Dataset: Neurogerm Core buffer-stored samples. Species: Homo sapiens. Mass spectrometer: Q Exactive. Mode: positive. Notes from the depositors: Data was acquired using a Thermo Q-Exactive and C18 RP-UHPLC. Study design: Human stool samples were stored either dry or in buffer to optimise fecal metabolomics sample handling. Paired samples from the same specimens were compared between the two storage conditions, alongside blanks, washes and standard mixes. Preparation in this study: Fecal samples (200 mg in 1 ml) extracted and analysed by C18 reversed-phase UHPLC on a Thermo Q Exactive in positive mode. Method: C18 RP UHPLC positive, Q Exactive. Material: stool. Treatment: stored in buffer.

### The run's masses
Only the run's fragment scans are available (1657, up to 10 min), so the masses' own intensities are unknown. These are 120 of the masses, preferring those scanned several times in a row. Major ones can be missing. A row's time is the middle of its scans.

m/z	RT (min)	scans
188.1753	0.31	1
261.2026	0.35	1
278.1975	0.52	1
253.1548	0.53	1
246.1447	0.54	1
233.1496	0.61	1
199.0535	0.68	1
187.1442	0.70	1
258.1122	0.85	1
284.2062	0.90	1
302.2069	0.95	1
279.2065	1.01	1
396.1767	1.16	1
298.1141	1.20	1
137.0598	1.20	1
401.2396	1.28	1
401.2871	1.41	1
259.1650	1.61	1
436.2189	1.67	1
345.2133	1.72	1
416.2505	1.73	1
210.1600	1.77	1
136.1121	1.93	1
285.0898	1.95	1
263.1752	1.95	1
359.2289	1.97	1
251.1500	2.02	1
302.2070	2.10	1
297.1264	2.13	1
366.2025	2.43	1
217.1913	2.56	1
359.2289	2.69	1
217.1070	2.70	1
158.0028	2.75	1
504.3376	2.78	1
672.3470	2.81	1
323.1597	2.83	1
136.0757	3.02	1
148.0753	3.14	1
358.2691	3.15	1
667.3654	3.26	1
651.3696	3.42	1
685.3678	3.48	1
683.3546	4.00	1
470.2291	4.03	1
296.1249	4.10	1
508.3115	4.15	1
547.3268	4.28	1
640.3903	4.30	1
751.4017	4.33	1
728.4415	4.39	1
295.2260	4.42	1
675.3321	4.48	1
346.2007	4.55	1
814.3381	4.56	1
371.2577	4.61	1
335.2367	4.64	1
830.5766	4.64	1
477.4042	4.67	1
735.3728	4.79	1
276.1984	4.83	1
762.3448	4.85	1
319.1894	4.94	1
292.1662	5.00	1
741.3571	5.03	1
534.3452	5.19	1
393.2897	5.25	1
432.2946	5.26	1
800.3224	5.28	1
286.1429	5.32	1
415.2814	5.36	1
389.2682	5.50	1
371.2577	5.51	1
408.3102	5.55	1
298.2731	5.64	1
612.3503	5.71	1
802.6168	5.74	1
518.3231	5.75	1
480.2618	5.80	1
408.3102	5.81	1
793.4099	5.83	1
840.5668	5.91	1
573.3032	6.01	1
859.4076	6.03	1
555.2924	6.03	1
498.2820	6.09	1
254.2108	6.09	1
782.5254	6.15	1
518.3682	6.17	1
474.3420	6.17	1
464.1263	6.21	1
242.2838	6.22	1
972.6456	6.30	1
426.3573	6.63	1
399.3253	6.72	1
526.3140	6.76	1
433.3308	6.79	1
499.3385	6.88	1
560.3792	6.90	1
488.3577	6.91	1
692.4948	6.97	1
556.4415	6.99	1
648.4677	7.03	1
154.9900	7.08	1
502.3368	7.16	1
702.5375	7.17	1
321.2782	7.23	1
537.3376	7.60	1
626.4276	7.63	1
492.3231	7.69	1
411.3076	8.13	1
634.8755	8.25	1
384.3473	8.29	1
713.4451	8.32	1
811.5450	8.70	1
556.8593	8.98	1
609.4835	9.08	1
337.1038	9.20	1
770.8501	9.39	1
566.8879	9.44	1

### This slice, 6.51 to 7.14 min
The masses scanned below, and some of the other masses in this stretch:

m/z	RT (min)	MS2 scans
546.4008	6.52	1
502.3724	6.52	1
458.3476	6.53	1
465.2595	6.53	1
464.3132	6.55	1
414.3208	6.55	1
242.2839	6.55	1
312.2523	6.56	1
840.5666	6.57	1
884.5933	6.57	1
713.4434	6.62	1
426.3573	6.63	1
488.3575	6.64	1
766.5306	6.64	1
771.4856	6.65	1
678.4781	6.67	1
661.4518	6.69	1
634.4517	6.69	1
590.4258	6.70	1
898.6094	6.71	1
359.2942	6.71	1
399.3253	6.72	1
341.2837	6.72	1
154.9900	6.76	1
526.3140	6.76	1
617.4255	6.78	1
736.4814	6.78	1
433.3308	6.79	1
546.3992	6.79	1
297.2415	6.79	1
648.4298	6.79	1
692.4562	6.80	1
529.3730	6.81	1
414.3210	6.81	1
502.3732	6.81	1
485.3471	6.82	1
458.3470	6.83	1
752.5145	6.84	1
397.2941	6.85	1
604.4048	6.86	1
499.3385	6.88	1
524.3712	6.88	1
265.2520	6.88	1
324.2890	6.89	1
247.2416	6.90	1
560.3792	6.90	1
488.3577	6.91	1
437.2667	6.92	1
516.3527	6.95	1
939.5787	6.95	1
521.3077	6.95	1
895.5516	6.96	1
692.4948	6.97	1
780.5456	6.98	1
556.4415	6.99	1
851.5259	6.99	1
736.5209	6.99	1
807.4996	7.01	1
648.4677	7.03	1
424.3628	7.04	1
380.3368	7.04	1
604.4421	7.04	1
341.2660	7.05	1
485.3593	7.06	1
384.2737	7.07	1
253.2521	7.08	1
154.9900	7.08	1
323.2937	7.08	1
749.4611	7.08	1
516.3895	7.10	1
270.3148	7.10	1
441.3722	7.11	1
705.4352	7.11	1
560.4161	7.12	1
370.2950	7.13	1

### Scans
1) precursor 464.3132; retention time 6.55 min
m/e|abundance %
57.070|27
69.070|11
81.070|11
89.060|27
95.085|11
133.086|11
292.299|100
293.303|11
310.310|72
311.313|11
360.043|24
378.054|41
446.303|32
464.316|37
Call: [M+H]+ of LPE O-18:2, C23H46NO6P.
Assigned peaks:
  m/z 57.070 C4H9+
  m/z 69.070 C5H9+
  m/z 81.070 C6H9+
  m/z 95.085 C7H11+
  m/z 292.299 C20H38N+
  m/z 310.310 C20H40NO+
  m/z 446.303 C23H45NO5P+
  m/z 464.316 C23H47NO6P+ precursor

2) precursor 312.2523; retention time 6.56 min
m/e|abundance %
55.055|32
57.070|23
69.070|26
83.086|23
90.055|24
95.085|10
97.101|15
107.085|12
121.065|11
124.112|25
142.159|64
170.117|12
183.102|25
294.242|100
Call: The ion is C18H34NO3+.
Assigned peaks:
  m/z 55.055 C4H7+
  m/z 57.070 C4H9+
  m/z 69.070 C5H9+
  m/z 83.086 C6H11+
  m/z 90.055 C3H8NO2+
  m/z 95.085 C7H11+
  m/z 97.101 C7H13+
  m/z 107.085 C8H11+
  m/z 121.065 C8H9O+
  m/z 124.112 C8H14N+
  m/z 142.159 C9H20N+
  m/z 170.117 C9H16NO2+
  m/z 183.102 C10H15O3+
  m/z 294.242 C18H32NO2+

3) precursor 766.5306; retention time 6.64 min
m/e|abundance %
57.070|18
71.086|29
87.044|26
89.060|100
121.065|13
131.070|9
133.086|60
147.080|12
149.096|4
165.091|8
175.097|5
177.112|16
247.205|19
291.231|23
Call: [M+NH4]+ of C39H72O13; a weak lead is CCCCCCCCCc1ccc(OCCOCCOCCOCCOCCOCCOCCOCCOCCOCCOCCOCCO)cc1 or something close to it.
Chance of each structure for C39H72O13 [M+NH4]+:
  0.33 CCCCCCCCCc1ccc(OCCOCCOCCOCCOCCOCCOCCOCCOCCOCCOCCOCCO)cc1
  0.04 CCCCCCC(C)(C)c1ccc(OCCOCCOCCOCCOCCOCCOCCOCCOCCOCCOCCOCCO)cc1
  0.63 something else
Assigned peaks:
  m/z 57.070 C4H9+
  m/z 71.086 C5H11+
  m/z 87.044 C4H7O2+
  m/z 89.060 C4H9O2+
  m/z 121.065 C8H9O+
  m/z 131.070 C6H11O3+
  m/z 133.086 C6H13O3+
  m/z 147.080 C10H11O+
  m/z 165.091 C10H13O2+
  m/z 175.097 C8H15O4+
  m/z 177.112 C8H17O4+
  m/z 247.205 C17H27O+
  m/z 291.231 C19H31O2+

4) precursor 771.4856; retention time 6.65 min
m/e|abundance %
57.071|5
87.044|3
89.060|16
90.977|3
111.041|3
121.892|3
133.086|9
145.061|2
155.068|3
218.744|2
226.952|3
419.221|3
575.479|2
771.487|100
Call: Elutes with scan 3, and together they fit one molecule, C39H72O13, as [M+NH4]+ there and [M+Na]+ here. [M+Na]+ of C39H72O13; a weak lead is CCCCCCCCCc1ccc(OCCOCCOCCOCCOCCOCCOCCOCCOCCOCCOCCOCCO)cc1 or something close to it. Another ion of the same compound would help confirm this.
Assigned peaks:
  m/z 57.071 C4H9+
  m/z 87.044 C4H7O2+
  m/z 89.060 C4H9O2+
  m/z 111.041 C4H8NaO2+
  m/z 133.086 C6H13O3+
  m/z 155.068 C6H12NaO3+
  m/z 771.487 C39H72NaO13+ precursor

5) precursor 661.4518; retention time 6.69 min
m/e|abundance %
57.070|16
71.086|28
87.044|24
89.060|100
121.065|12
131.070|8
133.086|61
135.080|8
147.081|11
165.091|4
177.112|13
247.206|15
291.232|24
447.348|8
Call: [M+H]+ of C35H64O11; a weak lead is CCCCCCCCCc1ccc(OCCOCCOCCOCCOCCOCCOCCOCCOCCOCCO)cc1 or something close to it. Likely class: Phenol ethers.
Chance of each structure for C35H64O11 [M+H]+:
  0.33 CCCCCCCCCc1ccc(OCCOCCOCCOCCOCCOCCOCCOCCOCCOCCO)cc1
  0.08 CC(C)CC(C)CC(C)c1ccc(OCCOCCOCCOCCOCCOCCOCCOCCOCCOCCO)cc1
  0.06 CC(C)C(C)CC(C)(C)c1ccc(OCCOCCOCCOCCOCCOCCOCCOCCOCCOCCO)cc1
  0.04 CCCCCCC(C)(C)c1ccc(OCCOCCOCCOCCOCCOCCOCCOCCOCCOCCO)cc1
  0.03 CCCCCCCCCc1ccccc1OCCOCCOCCOCCOCCOCCOCCOCCOCCOCCO
  0.46 something else
Assigned peaks:
  m/z 57.070 C4H9+
  m/z 71.086 C5H11+
  m/z 87.044 C4H7O2+
  m/z 89.060 C4H9O2+
  m/z 121.065 C8H9O+
  m/z 131.070 C6H11O3+
  m/z 133.086 C6H13O3+
  m/z 135.080 C9H11O+
  m/z 147.081 C10H11O+
  m/z 165.091 C10H13O2+
  m/z 177.112 C8H17O4+
  m/z 247.206 C17H27O+
  m/z 291.232 C19H31O2+

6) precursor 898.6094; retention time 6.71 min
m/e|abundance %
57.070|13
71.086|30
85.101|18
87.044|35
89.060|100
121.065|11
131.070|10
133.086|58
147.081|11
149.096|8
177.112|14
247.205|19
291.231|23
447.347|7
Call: [M+NH4]+ of C45H84O16; a weak lead is CCCCCCCCCc1ccc(OCCOCCOCCOCCOCCOCCOCCOCCOCCOCCOCCOCCOCCOCCOCCO)cc1 or something close to it.
Chance of each structure for C45H84O16 [M+NH4]+:
  0.39 CCCCCCCCCc1ccc(OCCOCCOCCOCCOCCOCCOCCOCCOCCOCCOCCOCCOCCOCCOCCO)cc1
  0.04 CCC(C)CCC(CC)c1ccc(OCCOCCOCCOCCOCCOCCOCCOCCOCCOCCOCCOCCOCCOCCOCCO)cc1
  0.57 something else
Assigned peaks:
  m/z 57.070 C4H9+
  m/z 71.086 C5H11+
  m/z 85.101 C6H13+
  m/z 87.044 C4H7O2+
  m/z 89.060 C4H9O2+
  m/z 121.065 C8H9O+
  m/z 131.070 C6H11O3+
  m/z 133.086 C6H13O3+
  m/z 147.081 C10H11O+
  m/z 149.096 C10H13O+
  m/z 177.112 C8H17O4+
  m/z 247.205 C17H27O+
  m/z 291.231 C19H31O2+
  m/z 447.347 C28H47O4+

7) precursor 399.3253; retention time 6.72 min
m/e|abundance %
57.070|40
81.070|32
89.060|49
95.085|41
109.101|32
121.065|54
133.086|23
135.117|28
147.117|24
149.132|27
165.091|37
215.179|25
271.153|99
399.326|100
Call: The ion is C27H43O2+. Likely class: Steroids and steroid derivatives.
Assigned peaks:
  m/z 57.070 C4H9+
  m/z 81.070 C6H9+
  m/z 95.085 C7H11+
  m/z 109.101 C8H13+
  m/z 121.065 C8H9O+
  m/z 135.117 C10H15+
  m/z 147.117 C11H15+
  m/z 149.132 C11H17+
  m/z 165.091 C10H13O2+
  m/z 215.179 C16H23+
  m/z 399.326 C27H43O2+ precursor

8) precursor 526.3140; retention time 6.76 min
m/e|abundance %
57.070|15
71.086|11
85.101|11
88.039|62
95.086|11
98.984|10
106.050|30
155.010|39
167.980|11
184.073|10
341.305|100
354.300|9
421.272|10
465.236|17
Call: A weak lead: LPS 18:0, C24H48NO9P, [M+H]+.
Assigned peaks:
  m/z 57.070 C4H9+
  m/z 71.086 C5H11+
  m/z 85.101 C6H13+
  m/z 88.039 C3H6NO2+
  m/z 95.086 C7H11+
  m/z 98.984 H4O4P+
  m/z 106.050 C3H8NO3+
  m/z 155.010 C3H8O5P+
  m/z 184.073 C5H15NO4P+
  m/z 341.305 C21H41O3+
  m/z 354.300 C21H40NO3+
  m/z 421.272 C21H42O6P+

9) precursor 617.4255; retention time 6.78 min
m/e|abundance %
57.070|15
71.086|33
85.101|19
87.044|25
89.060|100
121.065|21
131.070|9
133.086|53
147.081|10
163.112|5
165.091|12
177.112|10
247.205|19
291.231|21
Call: [M+H]+ of C33H60O10, probably Nonoxynol-9, CCCCCCCCCc1ccc(OCCOCCOCCOCCOCCOCCOCCOCCOCCO)cc1. Likely class: Phenol ethers.
Chance of each structure for C33H60O10 [M+H]+:
  0.75 Nonoxynol-9, CCCCCCCCCc1ccc(OCCOCCOCCOCCOCCOCCOCCOCCOCCO)cc1
  0.04 CCC(C)CC(C)(CC)c1ccc(OCCOCCOCCOCCOCCOCCOCCOCCOCCO)cc1
  0.21 something else
Assigned peaks:
  m/z 57.070 C4H9+
  m/z 71.086 C5H11+
  m/z 85.101 C6H13+
  m/z 87.044 C4H7O2+
  m/z 89.060 C4H9O2+
  m/z 121.065 C8H9O+
  m/z 131.070 C6H11O3+
  m/z 133.086 C6H13O3+
  m/z 147.081 C10H11O+
  m/z 163.112 C11H15O+
  m/z 165.091 C10H13O2+
  m/z 177.112 C8H17O4+
  m/z 247.205 C17H27O+
  m/z 291.231 C19H31O2+

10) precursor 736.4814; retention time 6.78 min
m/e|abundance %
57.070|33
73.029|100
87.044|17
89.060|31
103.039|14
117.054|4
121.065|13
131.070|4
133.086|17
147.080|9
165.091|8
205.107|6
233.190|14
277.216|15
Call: Ion C37H70NO13+, likely [M+NH4]+ of C37H66O13; structure open. Likely class: Benzene and substituted derivatives.
Chance of each structure for C37H66O13 [M+NH4]+:
  0.13 CC(C)(C)CC(C)(C)c1ccc(OCCOCCOCCOCCOCCOCCOCCOCCOCCOCCOCCOC=O)cc1 (in silico)
  0.03 CCCCCCCCc1ccc(OCCOCCOCCOCCOCCOCCOCCOCCOCCOCCOCC(=O)OC)cc1
  0.84 something else
Assigned peaks:
  m/z 57.070 C4H9+
  m/z 73.029 C3H5O2+
  m/z 87.044 C4H7O2+
  m/z 89.060 C4H9O2+
  m/z 103.039 C4H7O3+
  m/z 117.054 C5H9O3+
  m/z 121.065 C8H9O+
  m/z 133.086 C6H13O3+
  m/z 147.080 C10H11O+
  m/z 165.091 C10H13O2+
  m/z 205.107 C9H17O5+
  m/z 233.190 C16H25O+
  m/z 277.216 C18H29O2+

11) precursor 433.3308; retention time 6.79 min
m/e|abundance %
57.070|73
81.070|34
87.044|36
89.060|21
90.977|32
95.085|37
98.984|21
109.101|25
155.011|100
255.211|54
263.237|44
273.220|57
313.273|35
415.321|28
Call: Best ion formula, uncertain: C27H45O4+.
Chance of each structure for C27H44O4 [M+H]+:
  0.06 Barbourgenin, CC1C2C(CC3C4CCC5CC(O)CCC5(C)C4CCC32C)OC12CCC(CO)CO2
  0.04 CC1COC(C2(O)OC3CC4C5CCC6CC(O)CCC6(C)C5CCC4(C)C3C2C)C1
  0.90 something else
Assigned peaks:
  m/z 57.070 C4H9+
  m/z 81.070 C6H9+
  m/z 87.044 C4H7O2+
  m/z 95.085 C7H11+
  m/z 109.101 C8H13+
  m/z 255.211 C19H27+
  m/z 263.237 C18H31O+
  m/z 273.220 C19H29O+
  m/z 313.273 C19H37O3+
  m/z 415.321 C27H43O3+

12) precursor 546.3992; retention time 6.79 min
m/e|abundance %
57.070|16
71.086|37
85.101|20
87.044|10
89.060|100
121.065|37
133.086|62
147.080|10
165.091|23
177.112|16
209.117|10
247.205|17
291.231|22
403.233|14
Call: [M+NH4]+ of C29H52O8; a weak lead is CCCCCCCCCc1ccc(OCCOCCOCCOCCOCCOCCOCCO)cc1 or something close to it. Likely class: Benzene and substituted derivatives.
Chance of each structure for C29H52O8 [M+NH4]+:
  0.22 CCCCCCCCCc1ccc(OCCOCCOCCOCCOCCOCCOCCO)cc1
  0.18 CCCCCCC(C)(C)c1ccc(OCCOCCOCCOCCOCCOCCOCCO)cc1
  0.60 something else
Assigned peaks:
  m/z 57.070 C4H9+
  m/z 71.086 C5H11+
  m/z 85.101 C6H13+
  m/z 87.044 C4H7O2+
  m/z 121.065 C8H9O+
  m/z 147.080 C10H11O+
  m/z 165.091 C10H13O2+
  m/z 209.117 C12H17O3+
  m/z 247.205 C17H27O+
  m/z 291.231 C19H31O2+
  m/z 403.233 C20H35O8+

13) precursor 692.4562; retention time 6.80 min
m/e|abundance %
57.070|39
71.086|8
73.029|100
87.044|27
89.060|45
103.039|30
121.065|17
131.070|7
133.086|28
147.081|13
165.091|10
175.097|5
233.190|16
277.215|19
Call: Ion C35H66NO12+, likely [M+NH4]+ of C35H62O12; structure open. Likely class: Benzene and substituted derivatives.
Chance of each structure for C35H62O12 [M+NH4]+:
  0.15 CC(C)(C)CC(C)(C)c1ccc(OCCOCCOCCOCCOCCOCCOCCOCCOCCOCCOC=O)cc1 (in silico)
  0.85 something else
Assigned peaks:
  m/z 57.070 C4H9+
  m/z 71.086 C5H11+
  m/z 73.029 C3H5O2+
  m/z 87.044 C4H7O2+
  m/z 89.060 C4H9O2+
  m/z 103.039 C4H7O3+
  m/z 121.065 C8H9O+
  m/z 131.070 C6H11O3+
  m/z 133.086 C6H13O3+
  m/z 147.081 C10H11O+
  m/z 165.091 C10H13O2+
  m/z 175.097 C8H15O4+
  m/z 233.190 C16H25O+
  m/z 277.215 C18H29O2+

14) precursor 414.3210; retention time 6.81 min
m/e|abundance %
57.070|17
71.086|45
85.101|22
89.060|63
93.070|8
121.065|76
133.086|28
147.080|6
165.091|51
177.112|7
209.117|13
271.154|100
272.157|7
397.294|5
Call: [M+NH4]+ of C23H40O5; a weak lead is nonoxynol 4, CCCCCCCCCc1ccc(OCCOCCOCCOCCO)cc1 or something close to it.
Assigned peaks:
  m/z 57.070 C4H9+
  m/z 71.086 C5H11+
  m/z 85.101 C6H13+
  m/z 93.070 C7H9+
  m/z 121.065 C8H9O+
  m/z 147.080 C10H11O+
  m/z 165.091 C10H13O2+
  m/z 209.117 C12H17O3+
  m/z 271.154 C14H23O5+
  m/z 397.294 C23H41O5+

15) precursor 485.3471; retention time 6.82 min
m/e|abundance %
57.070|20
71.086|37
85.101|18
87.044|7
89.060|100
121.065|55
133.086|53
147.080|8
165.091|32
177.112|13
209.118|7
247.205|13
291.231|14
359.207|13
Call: [M+H]+ of C27H48O7; a weak lead is CCCCCCCCCc1ccc(OCCOCCOCCOCCOCCOCCO)cc1 or something close to it. Likely class: Phenol ethers.
Chance of each structure for C27H48O7 [M+H]+:
  0.32 CCCCCCCCCc1ccc(OCCOCCOCCOCCOCCOCCO)cc1
  0.12 CCCCCCC(C)(C)c1ccc(OCCOCCOCCOCCOCCOCCO)cc1
  0.04 CCC(C)CCC(CC)c1ccc(OCCOCCOCCOCCOCCOCCO)cc1
  0.52 something else
Assigned peaks:
  m/z 57.070 C4H9+
  m/z 71.086 C5H11+
  m/z 85.101 C6H13+
  m/z 87.044 C4H7O2+
  m/z 121.065 C8H9O+
  m/z 147.080 C10H11O+
  m/z 165.091 C10H13O2+
  m/z 209.118 C12H17O3+
  m/z 247.205 C17H27O+
  m/z 291.231 C19H31O2+
  m/z 359.207 C18H31O7+

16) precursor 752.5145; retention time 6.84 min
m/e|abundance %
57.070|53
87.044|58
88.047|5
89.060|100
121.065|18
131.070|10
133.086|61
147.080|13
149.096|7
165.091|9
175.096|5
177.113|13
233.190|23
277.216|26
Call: [M+NH4]+ of C38H70O13, probably CC(C)(C)CC(C)(C)c1ccc(OCCOCCOCCOCCOCCOCCOCCOCCOCCOCCOCCOCCO)cc1. Likely class: Benzene and substituted derivatives.
Chance of each structure for C38H70O13 [M+NH4]+:
  0.75 CC(C)(C)CC(C)(C)c1ccc(OCCOCCOCCOCCOCCOCCOCCOCCOCCOCCOCCOCCO)cc1
  0.04 CCCCCCCCc1ccc(OCCOCCOCCOCCOCCOCCOCCOCCOCCOCCOCCOCCO)cc1
  0.21 something else
Assigned peaks:
  m/z 57.070 C4H9+
  m/z 87.044 C4H7O2+
  m/z 89.060 C4H9O2+
  m/z 121.065 C8H9O+
  m/z 131.070 C6H11O3+
  m/z 133.086 C6H13O3+
  m/z 147.080 C10H11O+
  m/z 149.096 C10H13O+
  m/z 165.091 C10H13O2+
  m/z 175.096 C8H15O4+
  m/z 177.113 C8H17O4+
  m/z 233.190 C16H25O+
  m/z 277.216 C18H29O2+

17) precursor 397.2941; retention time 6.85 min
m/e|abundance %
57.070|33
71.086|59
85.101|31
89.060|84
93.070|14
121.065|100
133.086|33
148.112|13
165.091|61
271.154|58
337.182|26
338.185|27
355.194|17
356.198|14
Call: Comes out with scan 14, and the two masses fit one molecule, C23H40O5, as [M+NH4]+ there and [M+H]+ here. That would make the ion C23H41O5+.
Chance of each structure for C23H40O5 [M+H]+:
  0.17 CCCCCCC(C)(C)c1ccc(OCCOCCOCCOCCO)cc1
  0.15 nonoxynol 4, CCCCCCCCCc1ccc(OCCOCCOCCOCCO)cc1
  0.68 something else
Assigned peaks:
  m/z 57.070 C4H9+
  m/z 71.086 C5H11+
  m/z 85.101 C6H13+
  m/z 93.070 C7H9+
  m/z 121.065 C8H9O+
  m/z 165.091 C10H13O2+
  m/z 271.154 C14H23O5+

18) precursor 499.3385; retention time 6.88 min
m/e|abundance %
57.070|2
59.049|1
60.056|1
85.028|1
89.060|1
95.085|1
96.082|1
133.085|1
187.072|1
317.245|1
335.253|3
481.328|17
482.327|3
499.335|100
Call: Losses from the precursor: H2O to 481.328. Low-mass fragments fit 95.085 C7H11+, 89.060 C4H9O2+, 85.028 C4H5O2+, 57.070 C4H9+. Candidate ion formulas, none certain: C26H47N2O7+ 0.47.

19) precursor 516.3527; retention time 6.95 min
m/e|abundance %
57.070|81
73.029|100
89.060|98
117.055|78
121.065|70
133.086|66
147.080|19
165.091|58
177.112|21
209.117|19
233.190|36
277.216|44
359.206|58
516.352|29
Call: Ion C27H50NO8+, likely [M+NH4]+ of C27H46O8; structure open.
Chance of each structure for C27H46O8 [M+NH4]+:
  0.16 CC(C)(C)CC(C)(C)c1ccc(OCCOCCOCCOCCOCCOCCOC=O)cc1 (in silico)
  0.84 something else
Assigned peaks:
  m/z 57.070 C4H9+
  m/z 73.029 C3H5O2+
  m/z 117.055 C5H9O3+
  m/z 121.065 C8H9O+
  m/z 147.080 C10H11O+
  m/z 165.091 C10H13O2+
  m/z 209.117 C12H17O3+
  m/z 233.190 C16H25O+
  m/z 277.216 C18H29O2+
  m/z 359.206 C18H31O7+
  m/z 516.352 C27H50NO8+ precursor

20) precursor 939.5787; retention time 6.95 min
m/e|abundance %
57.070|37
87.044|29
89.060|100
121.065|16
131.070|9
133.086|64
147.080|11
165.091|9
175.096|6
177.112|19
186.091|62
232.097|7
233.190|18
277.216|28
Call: Low-mass fragments fit 133.086 C6H13O3+, 131.070 C6H11O3+, 121.065 C8H9O+, 89.060 C4H9O2+, 87.044 C4H7O2+, 57.070 C4H9+.

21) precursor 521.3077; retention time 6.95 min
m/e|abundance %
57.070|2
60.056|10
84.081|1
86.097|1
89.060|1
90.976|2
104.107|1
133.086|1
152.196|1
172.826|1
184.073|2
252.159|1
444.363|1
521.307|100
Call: Appears at about the same time as scan 19, and the two masses fit one molecule, C27H46O8, as [M+NH4]+ there and [M+Na]+ here. From this scan alone: Low-mass fragments fit 133.086 C6H13O3+, 104.107 C5H14NO+, 89.060 C4H9O2+, 86.097 C5H12N+, 84.081 C5H10N+, 57.070 C4H9+.

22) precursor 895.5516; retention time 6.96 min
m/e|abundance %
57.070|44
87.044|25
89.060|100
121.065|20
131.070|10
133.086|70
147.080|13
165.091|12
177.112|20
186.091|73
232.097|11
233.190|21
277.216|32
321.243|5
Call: Low-mass fragments fit 133.086 C6H13O3+, 131.070 C6H11O3+, 121.065 C8H9O+, 89.060 C4H9O2+, 87.044 C4H7O2+, 57.070 C4H9+.

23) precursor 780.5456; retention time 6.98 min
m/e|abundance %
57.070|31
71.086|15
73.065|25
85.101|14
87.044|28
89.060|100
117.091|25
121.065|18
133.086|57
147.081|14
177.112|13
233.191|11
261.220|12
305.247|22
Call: Best ion formula, uncertain: C40H78NO13+.
Assigned peaks:
  m/z 57.070 C4H9+
  m/z 71.086 C5H11+
  m/z 73.065 C4H9O+
  m/z 85.101 C6H13+
  m/z 87.044 C4H7O2+
  m/z 89.060 C4H9O2+
  m/z 117.091 C6H13O2+
  m/z 121.065 C8H9O+
  m/z 133.086 C6H13O3+
  m/z 147.081 C10H11O+
  m/z 177.112 C8H17O4+
  m/z 233.191 C16H25O+
  m/z 261.220 C18H29O+
  m/z 305.247 C20H33O2+

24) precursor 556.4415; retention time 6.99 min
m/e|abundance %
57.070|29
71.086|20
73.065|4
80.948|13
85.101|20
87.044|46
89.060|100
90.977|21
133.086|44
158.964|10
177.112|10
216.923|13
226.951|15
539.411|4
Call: [M+NH4]+ of C28H58O9; probably Octaethylene glycol monododecyl ether, CCCCCCCCCCCCOCCOCCOCCOCCOCCOCCOCCOCCO or a near isomer. Likely class: Organooxygen compounds.
Assigned peaks:
  m/z 57.070 C4H9+
  m/z 71.086 C5H11+
  m/z 73.065 C4H9O+
  m/z 85.101 C6H13+
  m/z 87.044 C4H7O2+
  m/z 89.060 C4H9O2+
  m/z 133.086 C6H13O3+
  m/z 177.112 C8H17O4+

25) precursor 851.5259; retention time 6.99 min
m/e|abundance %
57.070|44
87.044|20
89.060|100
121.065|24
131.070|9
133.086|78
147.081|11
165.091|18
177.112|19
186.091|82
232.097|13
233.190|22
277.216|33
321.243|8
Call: Low-mass fragments fit 133.086 C6H13O3+, 121.065 C8H9O+, 89.060 C4H9O2+, 87.044 C4H7O2+, 57.070 C4H9+.

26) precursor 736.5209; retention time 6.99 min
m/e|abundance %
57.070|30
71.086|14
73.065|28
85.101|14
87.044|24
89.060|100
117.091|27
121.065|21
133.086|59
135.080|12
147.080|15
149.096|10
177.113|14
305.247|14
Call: Low-mass fragments fit 149.096 C10H13O+, 135.080 C9H11O+, 133.086 C6H13O3+, 121.065 C8H9O+, 117.091 C6H13O2+, 89.060 C4H9O2+, 87.044 C4H7O2+, 85.101 C6H13+, 73.065 C4H9O+, 71.086 C5H11+, 57.070 C4H9+. Candidate ion formulas, none certain: C38H74NO12+ 0.39.

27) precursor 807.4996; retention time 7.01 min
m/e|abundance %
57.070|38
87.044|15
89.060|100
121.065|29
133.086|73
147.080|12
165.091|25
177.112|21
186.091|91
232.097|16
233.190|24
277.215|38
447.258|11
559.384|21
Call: Low-mass fragments fit 133.086 C6H13O3+, 121.065 C8H9O+, 89.060 C4H9O2+, 87.044 C4H7O2+, 57.070 C4H9+.

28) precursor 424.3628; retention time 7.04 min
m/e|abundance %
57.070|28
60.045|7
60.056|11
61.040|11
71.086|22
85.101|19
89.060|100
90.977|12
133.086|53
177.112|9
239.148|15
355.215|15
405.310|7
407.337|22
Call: [M+NH4]+ of C22H46O6; a weak lead is Laureth-5, CCCCCCCCCCCCOCCOCCOCCOCCOCCO or something close to it. Likely class: Organooxygen compounds.
Assigned peaks:
  m/z 57.070 C4H9+
  m/z 71.086 C5H11+
  m/z 85.101 C6H13+
  m/z 239.148 C10H23O6+
  m/z 407.337 C22H47O6+

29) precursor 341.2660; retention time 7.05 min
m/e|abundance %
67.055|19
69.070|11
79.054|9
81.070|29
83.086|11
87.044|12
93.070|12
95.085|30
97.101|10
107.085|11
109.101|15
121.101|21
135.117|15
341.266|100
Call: [M+Na]+ of C18H38O4; a weak lead is Triethylene Glycol Monododecyl Ether, CCCCCCCCCCCCOCCOCCOCCO or something close to it. Likely class: Organooxygen compounds. Another ion of the same compound would help confirm this.
Assigned peaks:
  m/z 67.055 C5H7+
  m/z 69.070 C5H9+
  m/z 79.054 C6H7+
  m/z 81.070 C6H9+
  m/z 83.086 C6H11+
  m/z 87.044 C4H7O2+
  m/z 93.070 C7H9+
  m/z 95.085 C7H11+
  m/z 97.101 C7H13+
  m/z 107.085 C8H11+
  m/z 109.101 C8H13+
  m/z 121.101 C9H13+
  m/z 135.117 C10H15+
  m/z 341.266 C18H38NaO4+ precursor

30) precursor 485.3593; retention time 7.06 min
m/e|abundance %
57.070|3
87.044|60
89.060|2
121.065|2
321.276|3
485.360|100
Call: Low-mass fragments fit 87.044 C4H7O2+, 57.070 C4H9+. Candidate ion formulas, none certain: C29H50NaO4+ 0.19.

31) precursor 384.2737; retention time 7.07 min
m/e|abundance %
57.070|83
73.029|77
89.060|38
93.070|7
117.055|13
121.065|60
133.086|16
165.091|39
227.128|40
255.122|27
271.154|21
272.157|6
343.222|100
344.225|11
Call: Ion C21H38NO5+, likely [M+NH4]+ of C21H34O5; structure open. Likely class: Benzene and substituted derivatives.
Chance of each structure for C21H34O5 [M+NH4]+:
  0.20 CC(C)(C)CC(C)(C)c1ccc(OCCOCCOCCOC=O)cc1 (in silico)
  0.80 something else
Assigned peaks:
  m/z 57.070 C4H9+
  m/z 73.029 C3H5O2+
  m/z 93.070 C7H9+
  m/z 117.055 C5H9O3+
  m/z 121.065 C8H9O+
  m/z 165.091 C10H13O2+
  m/z 227.128 C12H19O4+
  m/z 255.122 C13H19O5+
  m/z 271.154 C14H23O5+

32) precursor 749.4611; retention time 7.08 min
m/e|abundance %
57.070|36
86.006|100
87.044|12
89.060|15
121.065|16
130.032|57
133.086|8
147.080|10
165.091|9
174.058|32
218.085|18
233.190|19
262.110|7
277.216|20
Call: Low-mass fragments fit 133.086 C6H13O3+, 121.065 C8H9O+, 89.060 C4H9O2+, 87.044 C4H7O2+, 57.070 C4H9+.

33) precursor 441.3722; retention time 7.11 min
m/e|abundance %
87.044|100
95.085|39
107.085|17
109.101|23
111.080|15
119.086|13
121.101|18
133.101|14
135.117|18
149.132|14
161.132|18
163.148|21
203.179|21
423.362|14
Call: [M+H]+ of C30H48O2, probably Soyaspongenol C, CC1(C)C=CC2(C)CCC3(C)C(=CCC4C5(C)CCC(O)C(C)(CO)C5CCC43C)C2C1.
Chance of each structure for C30H48O2 [M+H]+:
  0.76 Soyaspongenol C, CC1(C)C=CC2(C)CCC3(C)C(=CCC4C5(C)CCC(O)C(C)(CO)C5CCC43C)C2C1
  0.05 allobetulone, CC1(C)CCC23CCC4(C)C(CCC5C6(C)CCC(=O)C(C)(C)C6CCC54C)C2C1OC3
  0.04 betulone, C=C(C)C1CCC2(CO)CCC3(C)C(CCC4C5(C)CCC(=O)C(C)(C)C5CCC43C)C12
  0.15 something else
Assigned peaks:
  m/z 87.044 C4H7O2+
  m/z 95.085 C7H11+
  m/z 107.085 C8H11+
  m/z 109.101 C8H13+
  m/z 111.080 C7H11O+
  m/z 119.086 C9H11+
  m/z 121.101 C9H13+
  m/z 133.101 C10H13+
  m/z 135.117 C10H15+
  m/z 149.132 C11H17+
  m/z 161.132 C12H17+
  m/z 163.148 C12H19+
  m/z 203.179 C15H23+
  m/z 423.362 C30H47O+

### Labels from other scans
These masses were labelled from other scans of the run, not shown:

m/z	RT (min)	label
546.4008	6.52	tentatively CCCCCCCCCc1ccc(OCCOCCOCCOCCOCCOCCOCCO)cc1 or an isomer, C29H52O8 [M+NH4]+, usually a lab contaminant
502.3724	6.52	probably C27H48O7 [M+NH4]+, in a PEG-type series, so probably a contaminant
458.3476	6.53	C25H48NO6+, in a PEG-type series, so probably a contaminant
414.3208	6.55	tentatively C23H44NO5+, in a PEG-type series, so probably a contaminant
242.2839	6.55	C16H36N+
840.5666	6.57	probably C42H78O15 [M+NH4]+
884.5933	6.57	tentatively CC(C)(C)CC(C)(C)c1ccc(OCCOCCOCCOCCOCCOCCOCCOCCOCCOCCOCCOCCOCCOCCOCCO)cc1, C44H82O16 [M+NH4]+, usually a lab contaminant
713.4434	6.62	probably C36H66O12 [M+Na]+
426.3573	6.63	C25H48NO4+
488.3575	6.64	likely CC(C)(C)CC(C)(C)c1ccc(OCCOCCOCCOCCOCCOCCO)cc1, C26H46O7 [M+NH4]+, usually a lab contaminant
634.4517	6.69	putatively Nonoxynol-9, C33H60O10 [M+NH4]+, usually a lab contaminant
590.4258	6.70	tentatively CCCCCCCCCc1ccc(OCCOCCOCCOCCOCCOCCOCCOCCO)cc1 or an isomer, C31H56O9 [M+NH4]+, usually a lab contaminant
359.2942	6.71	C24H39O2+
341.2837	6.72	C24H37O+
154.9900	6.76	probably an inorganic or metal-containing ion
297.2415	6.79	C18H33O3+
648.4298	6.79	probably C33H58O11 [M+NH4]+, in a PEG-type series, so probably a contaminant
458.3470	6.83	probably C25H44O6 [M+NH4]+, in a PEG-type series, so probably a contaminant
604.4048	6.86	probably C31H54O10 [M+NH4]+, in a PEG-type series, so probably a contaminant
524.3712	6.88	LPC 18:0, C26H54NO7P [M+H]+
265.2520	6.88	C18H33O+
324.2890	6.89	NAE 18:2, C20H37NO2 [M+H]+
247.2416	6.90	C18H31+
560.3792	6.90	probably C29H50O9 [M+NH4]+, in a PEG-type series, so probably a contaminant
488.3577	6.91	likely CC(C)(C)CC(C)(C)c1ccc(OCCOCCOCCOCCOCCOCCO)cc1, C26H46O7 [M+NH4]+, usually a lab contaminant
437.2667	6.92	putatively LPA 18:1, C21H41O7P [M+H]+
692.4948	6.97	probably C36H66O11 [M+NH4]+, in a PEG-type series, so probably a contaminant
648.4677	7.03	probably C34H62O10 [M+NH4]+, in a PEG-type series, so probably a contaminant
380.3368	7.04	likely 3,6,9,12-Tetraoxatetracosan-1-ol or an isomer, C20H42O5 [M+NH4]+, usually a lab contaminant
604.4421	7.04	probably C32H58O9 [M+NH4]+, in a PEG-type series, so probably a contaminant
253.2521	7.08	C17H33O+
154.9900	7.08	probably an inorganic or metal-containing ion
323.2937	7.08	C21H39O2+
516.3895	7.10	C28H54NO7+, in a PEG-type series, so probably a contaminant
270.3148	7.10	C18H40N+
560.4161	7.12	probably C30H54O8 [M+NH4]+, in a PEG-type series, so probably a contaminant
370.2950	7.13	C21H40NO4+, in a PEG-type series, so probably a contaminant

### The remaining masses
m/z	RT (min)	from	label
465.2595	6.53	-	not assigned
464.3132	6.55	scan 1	LPE O-18:2, C23H46NO6P [M+H]+
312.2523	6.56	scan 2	C18H34NO3+
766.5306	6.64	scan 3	tentatively CCCCCCCCCc1ccc(OCCOCCOCCOCCOCCOCCOCCOCCOCCOCCOCCOCCO)cc1 or an isomer, C39H72O13 [M+NH4]+, usually a lab contaminant
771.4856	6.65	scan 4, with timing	probably [M+Na]+ of the molecule that gives 766.5306 (C39H72O13), usually a lab contaminant
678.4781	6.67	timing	probably [M+NH4]+ of the molecule that gives 661.4518 (C35H64O11), usually a lab contaminant
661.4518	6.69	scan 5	tentatively CCCCCCCCCc1ccc(OCCOCCOCCOCCOCCOCCOCCOCCOCCOCCO)cc1 or an isomer, C35H64O11 [M+H]+, usually a lab contaminant
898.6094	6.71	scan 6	tentatively CCCCCCCCCc1ccc(OCCOCCOCCOCCOCCOCCOCCOCCOCCOCCOCCOCCOCCOCCOCCO)cc1 or an isomer, C45H84O16 [M+NH4]+, usually a lab contaminant
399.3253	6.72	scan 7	C27H43O2+
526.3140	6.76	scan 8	tentatively LPS 18:0, C24H48NO9P [M+H]+
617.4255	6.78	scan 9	likely Nonoxynol-9, C33H60O10 [M+H]+, usually a lab contaminant
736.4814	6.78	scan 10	probably C37H66O13 [M+NH4]+, in a PEG-type series, so probably a contaminant
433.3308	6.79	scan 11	tentatively C27H45O4+
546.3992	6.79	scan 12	tentatively CCCCCCCCCc1ccc(OCCOCCOCCOCCOCCOCCOCCO)cc1 or an isomer, C29H52O8 [M+NH4]+, usually a lab contaminant
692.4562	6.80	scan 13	probably C35H62O12 [M+NH4]+, in a PEG-type series, so probably a contaminant
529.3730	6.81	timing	probably [M+H]+ of the molecule that gives 546.3992 (tentatively CCCCCCCCCc1ccc(OCCOCCOCCOCCOCCOCCOCCO)cc1 or an isomer), usually a lab contaminant
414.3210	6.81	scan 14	tentatively nonoxynol 4 or an isomer, C23H40O5 [M+NH4]+, usually a lab contaminant
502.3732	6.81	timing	probably [M+NH4]+ of the molecule that gives 485.3471 (tentatively CCCCCCCCCc1ccc(OCCOCCOCCOCCOCCOCCO)cc1 or an isomer), usually a lab contaminant
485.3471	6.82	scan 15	tentatively CCCCCCCCCc1ccc(OCCOCCOCCOCCOCCOCCO)cc1 or an isomer, C27H48O7 [M+H]+, usually a lab contaminant
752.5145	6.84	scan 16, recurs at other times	likely CC(C)(C)CC(C)(C)c1ccc(OCCOCCOCCOCCOCCOCCOCCOCCOCCOCCOCCOCCO)cc1, C38H70O13 [M+NH4]+, usually a lab contaminant (perhaps background, or a peak's tail)
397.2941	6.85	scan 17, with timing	probably [M+H]+ of the molecule that gives 414.3210 (tentatively nonoxynol 4 or an isomer), usually a lab contaminant
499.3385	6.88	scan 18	not assigned
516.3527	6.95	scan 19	probably C27H46O8 [M+NH4]+, in a PEG-type series, so probably a contaminant
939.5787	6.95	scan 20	not assigned
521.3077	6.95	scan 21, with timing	probably [M+Na]+ of the molecule that gives 516.3527 (C27H46O8), in a PEG-type series, so probably a contaminant
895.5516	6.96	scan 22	not assigned
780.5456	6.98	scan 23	tentatively C40H78NO13+, in a PEG-type series, so probably a contaminant
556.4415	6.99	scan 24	likely Octaethylene glycol monododecyl ether or an isomer, C28H58O9 [M+NH4]+, usually a lab contaminant
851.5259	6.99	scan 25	not assigned
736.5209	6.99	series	likely a PEG-type polymer or detergent, one of a series 44.026 Da apart in neutral mass
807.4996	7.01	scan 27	not assigned
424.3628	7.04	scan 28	tentatively Laureth-5 or an isomer, C22H46O6 [M+NH4]+, usually a lab contaminant
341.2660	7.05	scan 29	tentatively Triethylene Glycol Monododecyl Ether or an isomer, C18H38O4 [M+Na]+, usually a lab contaminant
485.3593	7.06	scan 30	not assigned
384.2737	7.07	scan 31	probably C21H34O5 [M+NH4]+
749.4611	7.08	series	likely a PEG-type polymer or detergent, one of a series 44.026 Da apart in neutral mass
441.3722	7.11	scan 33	likely Soyaspongenol C, C30H48O2 [M+H]+
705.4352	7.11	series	likely a PEG-type polymer or detergent, one of a series 44.026 Da apart in neutral mass

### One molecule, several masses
- At 6.64 min, 2 masses probably come from one molecule, tentatively CCCCCCCCCc1ccc(OCCOCCOCCOCCOCCOCCOCCOCCOCCOCCOCCOCCO)cc1 or an isomer (C39H72O13), usually a lab contaminant: 766.5306 [M+NH4]+ and 771.4856 [M+Na]+.
- At 6.69 min, 2 masses probably come from one molecule, tentatively CCCCCCCCCc1ccc(OCCOCCOCCOCCOCCOCCOCCOCCOCCOCCO)cc1 or an isomer (C35H64O11), usually a lab contaminant: 661.4518 [M+H]+ and 678.4781 [M+NH4]+.
- At 6.79 min, 2 masses probably come from one molecule, tentatively CCCCCCCCCc1ccc(OCCOCCOCCOCCOCCOCCOCCO)cc1 or an isomer (C29H52O8), usually a lab contaminant: 546.3992 [M+NH4]+ and 529.3730 [M+H]+.
- At 6.81 min, 2 masses probably come from one molecule, tentatively nonoxynol 4 or an isomer (C23H40O5), usually a lab contaminant: 414.3210 [M+NH4]+ and 397.2941 [M+H]+.
- At 6.82 min, 2 masses probably come from one molecule, tentatively CCCCCCCCCc1ccc(OCCOCCOCCOCCOCCOCCO)cc1 or an isomer (C27H48O7), usually a lab contaminant: 485.3471 [M+H]+ and 502.3732 [M+NH4]+.
- At 6.95 min, 2 masses probably come from one molecule, C27H46O8, in a PEG-type series, so probably a contaminant: 516.3527 [M+NH4]+ and 521.3077 [M+Na]+.